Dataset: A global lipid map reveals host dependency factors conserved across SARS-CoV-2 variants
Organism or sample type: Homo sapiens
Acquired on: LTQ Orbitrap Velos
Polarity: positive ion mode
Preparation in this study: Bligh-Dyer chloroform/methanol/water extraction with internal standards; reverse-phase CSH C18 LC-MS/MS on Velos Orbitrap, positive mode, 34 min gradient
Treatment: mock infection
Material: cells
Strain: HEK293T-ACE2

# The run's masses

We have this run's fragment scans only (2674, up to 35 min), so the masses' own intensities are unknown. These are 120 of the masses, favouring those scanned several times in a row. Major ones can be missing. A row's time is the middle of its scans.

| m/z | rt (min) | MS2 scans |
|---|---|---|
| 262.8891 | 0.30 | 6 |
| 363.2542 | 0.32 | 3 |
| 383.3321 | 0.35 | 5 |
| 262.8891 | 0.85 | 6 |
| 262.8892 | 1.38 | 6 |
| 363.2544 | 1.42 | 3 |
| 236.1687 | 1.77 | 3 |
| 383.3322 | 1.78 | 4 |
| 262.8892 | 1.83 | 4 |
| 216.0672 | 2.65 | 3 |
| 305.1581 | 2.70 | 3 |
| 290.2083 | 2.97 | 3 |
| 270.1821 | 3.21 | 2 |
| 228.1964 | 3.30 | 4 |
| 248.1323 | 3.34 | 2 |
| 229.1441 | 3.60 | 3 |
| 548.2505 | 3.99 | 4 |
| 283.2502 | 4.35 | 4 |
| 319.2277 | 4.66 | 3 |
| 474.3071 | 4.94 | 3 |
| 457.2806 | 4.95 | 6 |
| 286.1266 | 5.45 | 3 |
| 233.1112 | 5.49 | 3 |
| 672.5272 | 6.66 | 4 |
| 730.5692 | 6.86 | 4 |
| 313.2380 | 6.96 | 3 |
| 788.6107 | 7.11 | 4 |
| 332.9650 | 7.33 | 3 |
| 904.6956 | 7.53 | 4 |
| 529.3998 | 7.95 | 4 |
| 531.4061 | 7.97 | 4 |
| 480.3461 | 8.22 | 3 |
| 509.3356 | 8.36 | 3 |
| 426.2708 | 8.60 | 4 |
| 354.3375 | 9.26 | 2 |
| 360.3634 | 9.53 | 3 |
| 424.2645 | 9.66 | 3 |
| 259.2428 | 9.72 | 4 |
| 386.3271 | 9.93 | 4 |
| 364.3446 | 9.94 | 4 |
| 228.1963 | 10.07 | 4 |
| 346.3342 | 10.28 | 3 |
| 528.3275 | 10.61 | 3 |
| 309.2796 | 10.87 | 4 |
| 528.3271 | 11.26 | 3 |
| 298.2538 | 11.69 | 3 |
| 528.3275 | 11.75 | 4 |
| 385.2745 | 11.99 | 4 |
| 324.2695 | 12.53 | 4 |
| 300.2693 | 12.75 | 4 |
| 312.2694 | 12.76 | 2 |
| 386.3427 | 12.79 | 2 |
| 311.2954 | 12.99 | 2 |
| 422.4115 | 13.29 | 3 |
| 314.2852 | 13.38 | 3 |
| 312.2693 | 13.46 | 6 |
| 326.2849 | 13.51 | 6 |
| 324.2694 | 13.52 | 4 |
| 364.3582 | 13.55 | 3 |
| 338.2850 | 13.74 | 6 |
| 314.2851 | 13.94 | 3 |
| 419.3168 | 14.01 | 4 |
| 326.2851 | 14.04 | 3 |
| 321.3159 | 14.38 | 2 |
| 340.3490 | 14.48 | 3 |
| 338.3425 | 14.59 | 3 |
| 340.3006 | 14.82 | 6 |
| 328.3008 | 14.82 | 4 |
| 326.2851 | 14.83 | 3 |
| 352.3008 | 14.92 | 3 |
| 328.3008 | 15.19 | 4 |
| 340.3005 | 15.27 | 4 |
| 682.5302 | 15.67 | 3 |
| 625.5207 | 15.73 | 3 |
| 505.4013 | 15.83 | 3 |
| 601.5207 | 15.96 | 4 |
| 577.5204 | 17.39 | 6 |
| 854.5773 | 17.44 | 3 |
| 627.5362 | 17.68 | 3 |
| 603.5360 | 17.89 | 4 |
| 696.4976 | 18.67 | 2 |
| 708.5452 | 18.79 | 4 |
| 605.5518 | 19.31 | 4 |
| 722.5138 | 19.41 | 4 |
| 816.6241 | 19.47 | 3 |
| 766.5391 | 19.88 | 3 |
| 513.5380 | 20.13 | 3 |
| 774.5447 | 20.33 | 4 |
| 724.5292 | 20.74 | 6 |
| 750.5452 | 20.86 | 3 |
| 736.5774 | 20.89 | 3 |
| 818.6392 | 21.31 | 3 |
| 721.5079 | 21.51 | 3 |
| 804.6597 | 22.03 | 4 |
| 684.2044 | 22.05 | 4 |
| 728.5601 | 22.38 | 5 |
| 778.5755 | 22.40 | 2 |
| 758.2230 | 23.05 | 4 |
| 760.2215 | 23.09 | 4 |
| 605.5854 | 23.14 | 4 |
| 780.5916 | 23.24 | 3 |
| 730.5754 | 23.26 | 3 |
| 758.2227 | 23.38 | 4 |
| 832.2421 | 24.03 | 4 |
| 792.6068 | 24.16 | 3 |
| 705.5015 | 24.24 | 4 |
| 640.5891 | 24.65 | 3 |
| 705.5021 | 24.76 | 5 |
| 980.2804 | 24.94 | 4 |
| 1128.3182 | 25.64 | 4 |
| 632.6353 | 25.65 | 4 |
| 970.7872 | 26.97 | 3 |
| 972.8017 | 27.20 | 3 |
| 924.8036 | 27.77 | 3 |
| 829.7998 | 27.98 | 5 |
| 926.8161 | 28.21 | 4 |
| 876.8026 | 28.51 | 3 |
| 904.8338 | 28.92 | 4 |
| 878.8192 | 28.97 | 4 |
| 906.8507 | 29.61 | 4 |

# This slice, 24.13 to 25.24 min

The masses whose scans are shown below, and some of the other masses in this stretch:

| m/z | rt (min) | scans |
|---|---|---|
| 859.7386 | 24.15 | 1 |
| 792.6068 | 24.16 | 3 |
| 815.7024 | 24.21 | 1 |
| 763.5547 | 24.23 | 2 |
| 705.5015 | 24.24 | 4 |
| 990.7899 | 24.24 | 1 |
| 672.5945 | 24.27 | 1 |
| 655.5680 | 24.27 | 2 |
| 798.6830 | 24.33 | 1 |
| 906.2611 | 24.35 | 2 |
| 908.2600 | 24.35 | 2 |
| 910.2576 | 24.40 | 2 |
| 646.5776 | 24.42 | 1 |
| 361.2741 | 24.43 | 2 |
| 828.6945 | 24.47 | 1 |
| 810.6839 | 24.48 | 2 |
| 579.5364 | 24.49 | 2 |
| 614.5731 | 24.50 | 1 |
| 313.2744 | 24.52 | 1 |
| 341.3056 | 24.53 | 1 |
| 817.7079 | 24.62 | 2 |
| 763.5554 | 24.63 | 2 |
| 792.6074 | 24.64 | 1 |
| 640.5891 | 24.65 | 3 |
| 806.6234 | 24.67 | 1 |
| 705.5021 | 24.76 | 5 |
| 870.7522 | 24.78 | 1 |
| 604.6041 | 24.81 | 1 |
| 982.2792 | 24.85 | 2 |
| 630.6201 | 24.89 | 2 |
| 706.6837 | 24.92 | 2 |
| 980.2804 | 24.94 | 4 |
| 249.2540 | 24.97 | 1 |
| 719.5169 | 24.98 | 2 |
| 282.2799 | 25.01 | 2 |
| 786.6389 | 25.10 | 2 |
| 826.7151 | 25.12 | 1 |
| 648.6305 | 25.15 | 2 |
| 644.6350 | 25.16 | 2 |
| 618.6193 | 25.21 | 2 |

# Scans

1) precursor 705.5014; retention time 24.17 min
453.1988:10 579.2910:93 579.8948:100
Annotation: Best ion formula, uncertain: C45H70O4P+. This scan alone may not settle the call. Much of the strong signal is not assigned to this ion.

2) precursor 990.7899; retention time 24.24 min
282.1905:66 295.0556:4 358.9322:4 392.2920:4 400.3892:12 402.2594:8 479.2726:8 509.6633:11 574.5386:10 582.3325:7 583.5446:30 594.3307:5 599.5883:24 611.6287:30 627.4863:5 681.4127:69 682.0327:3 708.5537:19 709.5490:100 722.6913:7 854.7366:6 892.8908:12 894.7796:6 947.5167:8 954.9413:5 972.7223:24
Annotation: Best ion formula, uncertain: C59H109NO8P+. This scan alone may not settle the call.

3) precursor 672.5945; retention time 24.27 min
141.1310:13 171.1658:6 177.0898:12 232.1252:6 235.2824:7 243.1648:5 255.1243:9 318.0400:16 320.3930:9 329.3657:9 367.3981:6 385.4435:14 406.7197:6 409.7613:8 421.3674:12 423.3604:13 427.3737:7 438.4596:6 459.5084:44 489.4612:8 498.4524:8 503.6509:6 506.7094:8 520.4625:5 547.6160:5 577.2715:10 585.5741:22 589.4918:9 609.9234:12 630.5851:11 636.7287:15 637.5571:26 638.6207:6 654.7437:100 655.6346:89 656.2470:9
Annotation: Best ion formula, uncertain: C43H78NO4+. This scan alone may not settle the call. Much of the strong signal is not assigned to this ion.

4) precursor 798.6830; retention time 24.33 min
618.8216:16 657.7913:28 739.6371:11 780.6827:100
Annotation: Best ion formula, uncertain: C47H92NO8+.

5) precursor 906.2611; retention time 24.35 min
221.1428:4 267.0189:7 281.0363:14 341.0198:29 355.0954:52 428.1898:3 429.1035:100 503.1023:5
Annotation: Reads as siloxane background ion. This scan alone may not settle the call.

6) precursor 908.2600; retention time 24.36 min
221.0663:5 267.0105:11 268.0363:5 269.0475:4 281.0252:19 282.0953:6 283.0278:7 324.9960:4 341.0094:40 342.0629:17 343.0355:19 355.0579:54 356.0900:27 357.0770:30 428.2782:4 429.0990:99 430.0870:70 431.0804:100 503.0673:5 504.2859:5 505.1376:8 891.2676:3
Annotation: Reads as siloxane background ion. This scan alone may not settle the call.

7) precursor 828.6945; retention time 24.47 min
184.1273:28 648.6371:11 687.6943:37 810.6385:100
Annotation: Best ion formula, uncertain: C48H94NO9+. Much of the strong signal is not assigned to this ion.

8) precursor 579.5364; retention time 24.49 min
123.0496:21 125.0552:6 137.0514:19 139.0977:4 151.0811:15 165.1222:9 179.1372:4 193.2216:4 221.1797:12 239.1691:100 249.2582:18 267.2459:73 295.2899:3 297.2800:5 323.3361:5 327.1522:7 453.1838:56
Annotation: The ion is C37H71O4+. This scan alone may not settle the call. Much of the strong signal is not assigned to this ion.

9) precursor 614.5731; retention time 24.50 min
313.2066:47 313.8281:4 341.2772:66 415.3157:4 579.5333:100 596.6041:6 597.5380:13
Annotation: Best ion formula, uncertain: C37H76NO5+.

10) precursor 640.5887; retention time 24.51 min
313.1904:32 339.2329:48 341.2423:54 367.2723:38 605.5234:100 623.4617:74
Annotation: Best ion formula, uncertain: C39H78NO5+. Much of the strong signal is not assigned to this ion.

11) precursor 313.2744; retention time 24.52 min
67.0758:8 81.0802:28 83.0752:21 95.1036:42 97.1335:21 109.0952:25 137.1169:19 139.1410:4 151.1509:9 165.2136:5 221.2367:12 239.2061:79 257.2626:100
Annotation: Best ion formula, uncertain: C19H37O3+. This scan alone may not settle the call. Much of the strong signal is not assigned to this ion.

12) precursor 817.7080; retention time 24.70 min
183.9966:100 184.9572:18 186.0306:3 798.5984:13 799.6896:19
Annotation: Best ion formula, uncertain: C47H96N2O6P+. The selected precursor is its M+2 isotope peak.

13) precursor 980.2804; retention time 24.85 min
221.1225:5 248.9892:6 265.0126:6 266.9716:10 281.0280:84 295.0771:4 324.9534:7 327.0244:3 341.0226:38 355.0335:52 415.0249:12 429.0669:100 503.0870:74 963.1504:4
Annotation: Reads as siloxane background ion. This scan alone may not settle the call.

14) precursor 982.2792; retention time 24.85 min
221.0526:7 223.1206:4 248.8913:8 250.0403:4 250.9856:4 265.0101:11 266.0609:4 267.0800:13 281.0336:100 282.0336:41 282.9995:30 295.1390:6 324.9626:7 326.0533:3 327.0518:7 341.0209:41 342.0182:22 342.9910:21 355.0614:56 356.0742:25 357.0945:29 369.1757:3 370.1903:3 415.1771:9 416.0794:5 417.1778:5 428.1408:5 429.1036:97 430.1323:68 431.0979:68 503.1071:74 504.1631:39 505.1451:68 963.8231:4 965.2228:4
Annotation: Reads as siloxane background ion. This scan alone may not settle the call.

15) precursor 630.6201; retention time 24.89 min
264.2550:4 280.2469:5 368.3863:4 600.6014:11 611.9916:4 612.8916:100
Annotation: The ion is C42H80NO2+. This scan alone may not settle the call. Much of the strong signal is not assigned to this ion.

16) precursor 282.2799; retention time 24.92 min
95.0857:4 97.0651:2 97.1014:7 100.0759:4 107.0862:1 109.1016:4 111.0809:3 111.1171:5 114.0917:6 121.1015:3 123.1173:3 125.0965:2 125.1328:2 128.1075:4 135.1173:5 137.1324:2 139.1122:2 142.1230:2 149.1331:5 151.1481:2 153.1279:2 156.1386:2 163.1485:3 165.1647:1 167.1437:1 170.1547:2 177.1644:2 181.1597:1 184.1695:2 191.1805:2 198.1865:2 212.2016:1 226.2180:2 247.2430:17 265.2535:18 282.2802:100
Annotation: A weak lead: FA 18:1 amide, C18H35NO, [M+H]+.
Fragment ions:
- 95.0857 C7H11+
- 97.0651 C6H9O+
- 97.1014 C7H13+
- 100.0759 C5H10NO+
- 107.0862 C8H11+
- 109.1016 C8H13+
- 111.0809 C7H11O+
- 111.1171 C8H15+
- 114.0917 C6H12NO+
- 121.1015 C9H13+
- 123.1173 C9H15+
- 125.0965 C8H13O+
- 125.1328 C9H17+
- 128.1075 C7H14NO+
- 135.1173 C10H15+
- 137.1324 C10H17+
- 139.1122 C9H15O+
- 142.1230 C8H16NO+
- 149.1331 C11H17+
- 151.1481 C11H19+
- 153.1279 C10H17O+
- 156.1386 C9H18NO+
- 165.1647 C12H21+
- 167.1437 C11H19O+
- 170.1547 C10H20NO+
- 181.1597 C12H21O+
- 184.1695 C11H22NO+ loss of C7H14
- 198.1865 C12H24NO+ loss of C6H12
- 212.2016 C13H26NO+ loss of C5H10
- 226.2180 C14H28NO+ loss of C4H8
- 247.2430 C18H31+ loss of H2O + NH3
- 265.2535 C18H33O+ loss of NH3
- 282.2802 C18H36NO+ precursor

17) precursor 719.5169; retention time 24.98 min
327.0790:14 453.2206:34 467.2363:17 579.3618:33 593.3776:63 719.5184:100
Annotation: Likely formula C46H71O4P ([M+H]+, ion C46H72O4P+).
Fragment ions:
- 327.0790 C18H16O4P+
- 453.2206 C27H34O4P+
- 467.2363 C28H36O4P+
- 579.3618 C36H52O4P+
- 593.3776 C37H54O4P+
- 719.5184 C46H72O4P+ precursor

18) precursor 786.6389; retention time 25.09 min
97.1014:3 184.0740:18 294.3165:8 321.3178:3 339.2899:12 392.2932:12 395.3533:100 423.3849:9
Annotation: A weak lead: PE O-40:2, C45H88NO7P, [M+H]+.
Fragment ions:
- 184.0740 C5H15NO4P+
- 294.3165 C20H40N+
- 339.2899 C21H39O3+
- 392.2932 C20H43NO4P+
- 395.3533 C25H47O3+
- 423.3849 C27H51O3+

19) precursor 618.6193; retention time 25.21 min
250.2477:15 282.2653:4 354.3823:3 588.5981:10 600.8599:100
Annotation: Reads as inorganic or metal-containing ion.

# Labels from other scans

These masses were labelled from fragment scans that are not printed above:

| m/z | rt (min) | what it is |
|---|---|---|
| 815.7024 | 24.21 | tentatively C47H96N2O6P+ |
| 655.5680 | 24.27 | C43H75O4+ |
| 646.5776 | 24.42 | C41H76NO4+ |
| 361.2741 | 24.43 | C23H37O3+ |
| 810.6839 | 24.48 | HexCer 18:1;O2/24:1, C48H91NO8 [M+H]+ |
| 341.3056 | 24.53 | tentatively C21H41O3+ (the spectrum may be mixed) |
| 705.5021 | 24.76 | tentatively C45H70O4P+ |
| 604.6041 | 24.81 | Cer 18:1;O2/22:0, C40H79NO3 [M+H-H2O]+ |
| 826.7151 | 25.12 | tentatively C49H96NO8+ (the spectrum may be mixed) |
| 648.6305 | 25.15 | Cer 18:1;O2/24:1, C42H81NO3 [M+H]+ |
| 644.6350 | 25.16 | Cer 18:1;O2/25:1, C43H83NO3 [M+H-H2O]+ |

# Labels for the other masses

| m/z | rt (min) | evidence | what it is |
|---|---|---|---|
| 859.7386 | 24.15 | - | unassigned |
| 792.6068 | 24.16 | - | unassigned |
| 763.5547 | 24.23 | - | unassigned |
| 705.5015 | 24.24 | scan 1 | tentatively C45H70O4P+ (the spectrum may be mixed) |
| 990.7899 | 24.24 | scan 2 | tentatively C59H109NO8P+ |
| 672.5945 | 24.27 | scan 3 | tentatively C43H78NO4+ (the spectrum may be mixed) |
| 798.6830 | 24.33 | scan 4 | tentatively C47H92NO8+ |
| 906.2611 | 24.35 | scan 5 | probably a siloxane background ion |
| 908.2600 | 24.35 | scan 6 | probably a siloxane background ion |
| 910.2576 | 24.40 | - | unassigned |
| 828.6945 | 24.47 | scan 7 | tentatively C48H94NO9+ (the spectrum may be mixed) |
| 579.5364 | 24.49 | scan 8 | probably C37H71O4+ (the spectrum may be mixed) |
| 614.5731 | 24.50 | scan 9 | tentatively C37H76NO5+ |
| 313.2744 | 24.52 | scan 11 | tentatively C19H37O3+ (the spectrum may be mixed) |
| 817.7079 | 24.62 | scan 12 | perhaps an isotope peak of C47H96N2O6P+ |
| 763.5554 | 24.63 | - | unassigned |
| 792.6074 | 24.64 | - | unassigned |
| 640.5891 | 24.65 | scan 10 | tentatively C39H78NO5+ (the spectrum may be mixed) |
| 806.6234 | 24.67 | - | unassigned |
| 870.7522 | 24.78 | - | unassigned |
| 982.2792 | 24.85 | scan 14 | probably a siloxane background ion |
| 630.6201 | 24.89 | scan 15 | probably C42H80NO2+ (the spectrum may be mixed) |
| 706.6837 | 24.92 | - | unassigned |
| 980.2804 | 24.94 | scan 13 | probably a siloxane background ion |
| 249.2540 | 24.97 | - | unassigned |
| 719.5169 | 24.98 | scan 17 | probably C46H71O4P [M+H]+ |
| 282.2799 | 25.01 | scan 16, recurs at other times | tentatively FA 18:1 amide, C18H35NO [M+H]+, usually a lab contaminant (perhaps background, or a peak's tail) |
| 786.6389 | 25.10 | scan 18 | tentatively PE O-40:2, C45H88NO7P [M+H]+ |
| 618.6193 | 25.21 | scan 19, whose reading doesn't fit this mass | unassigned |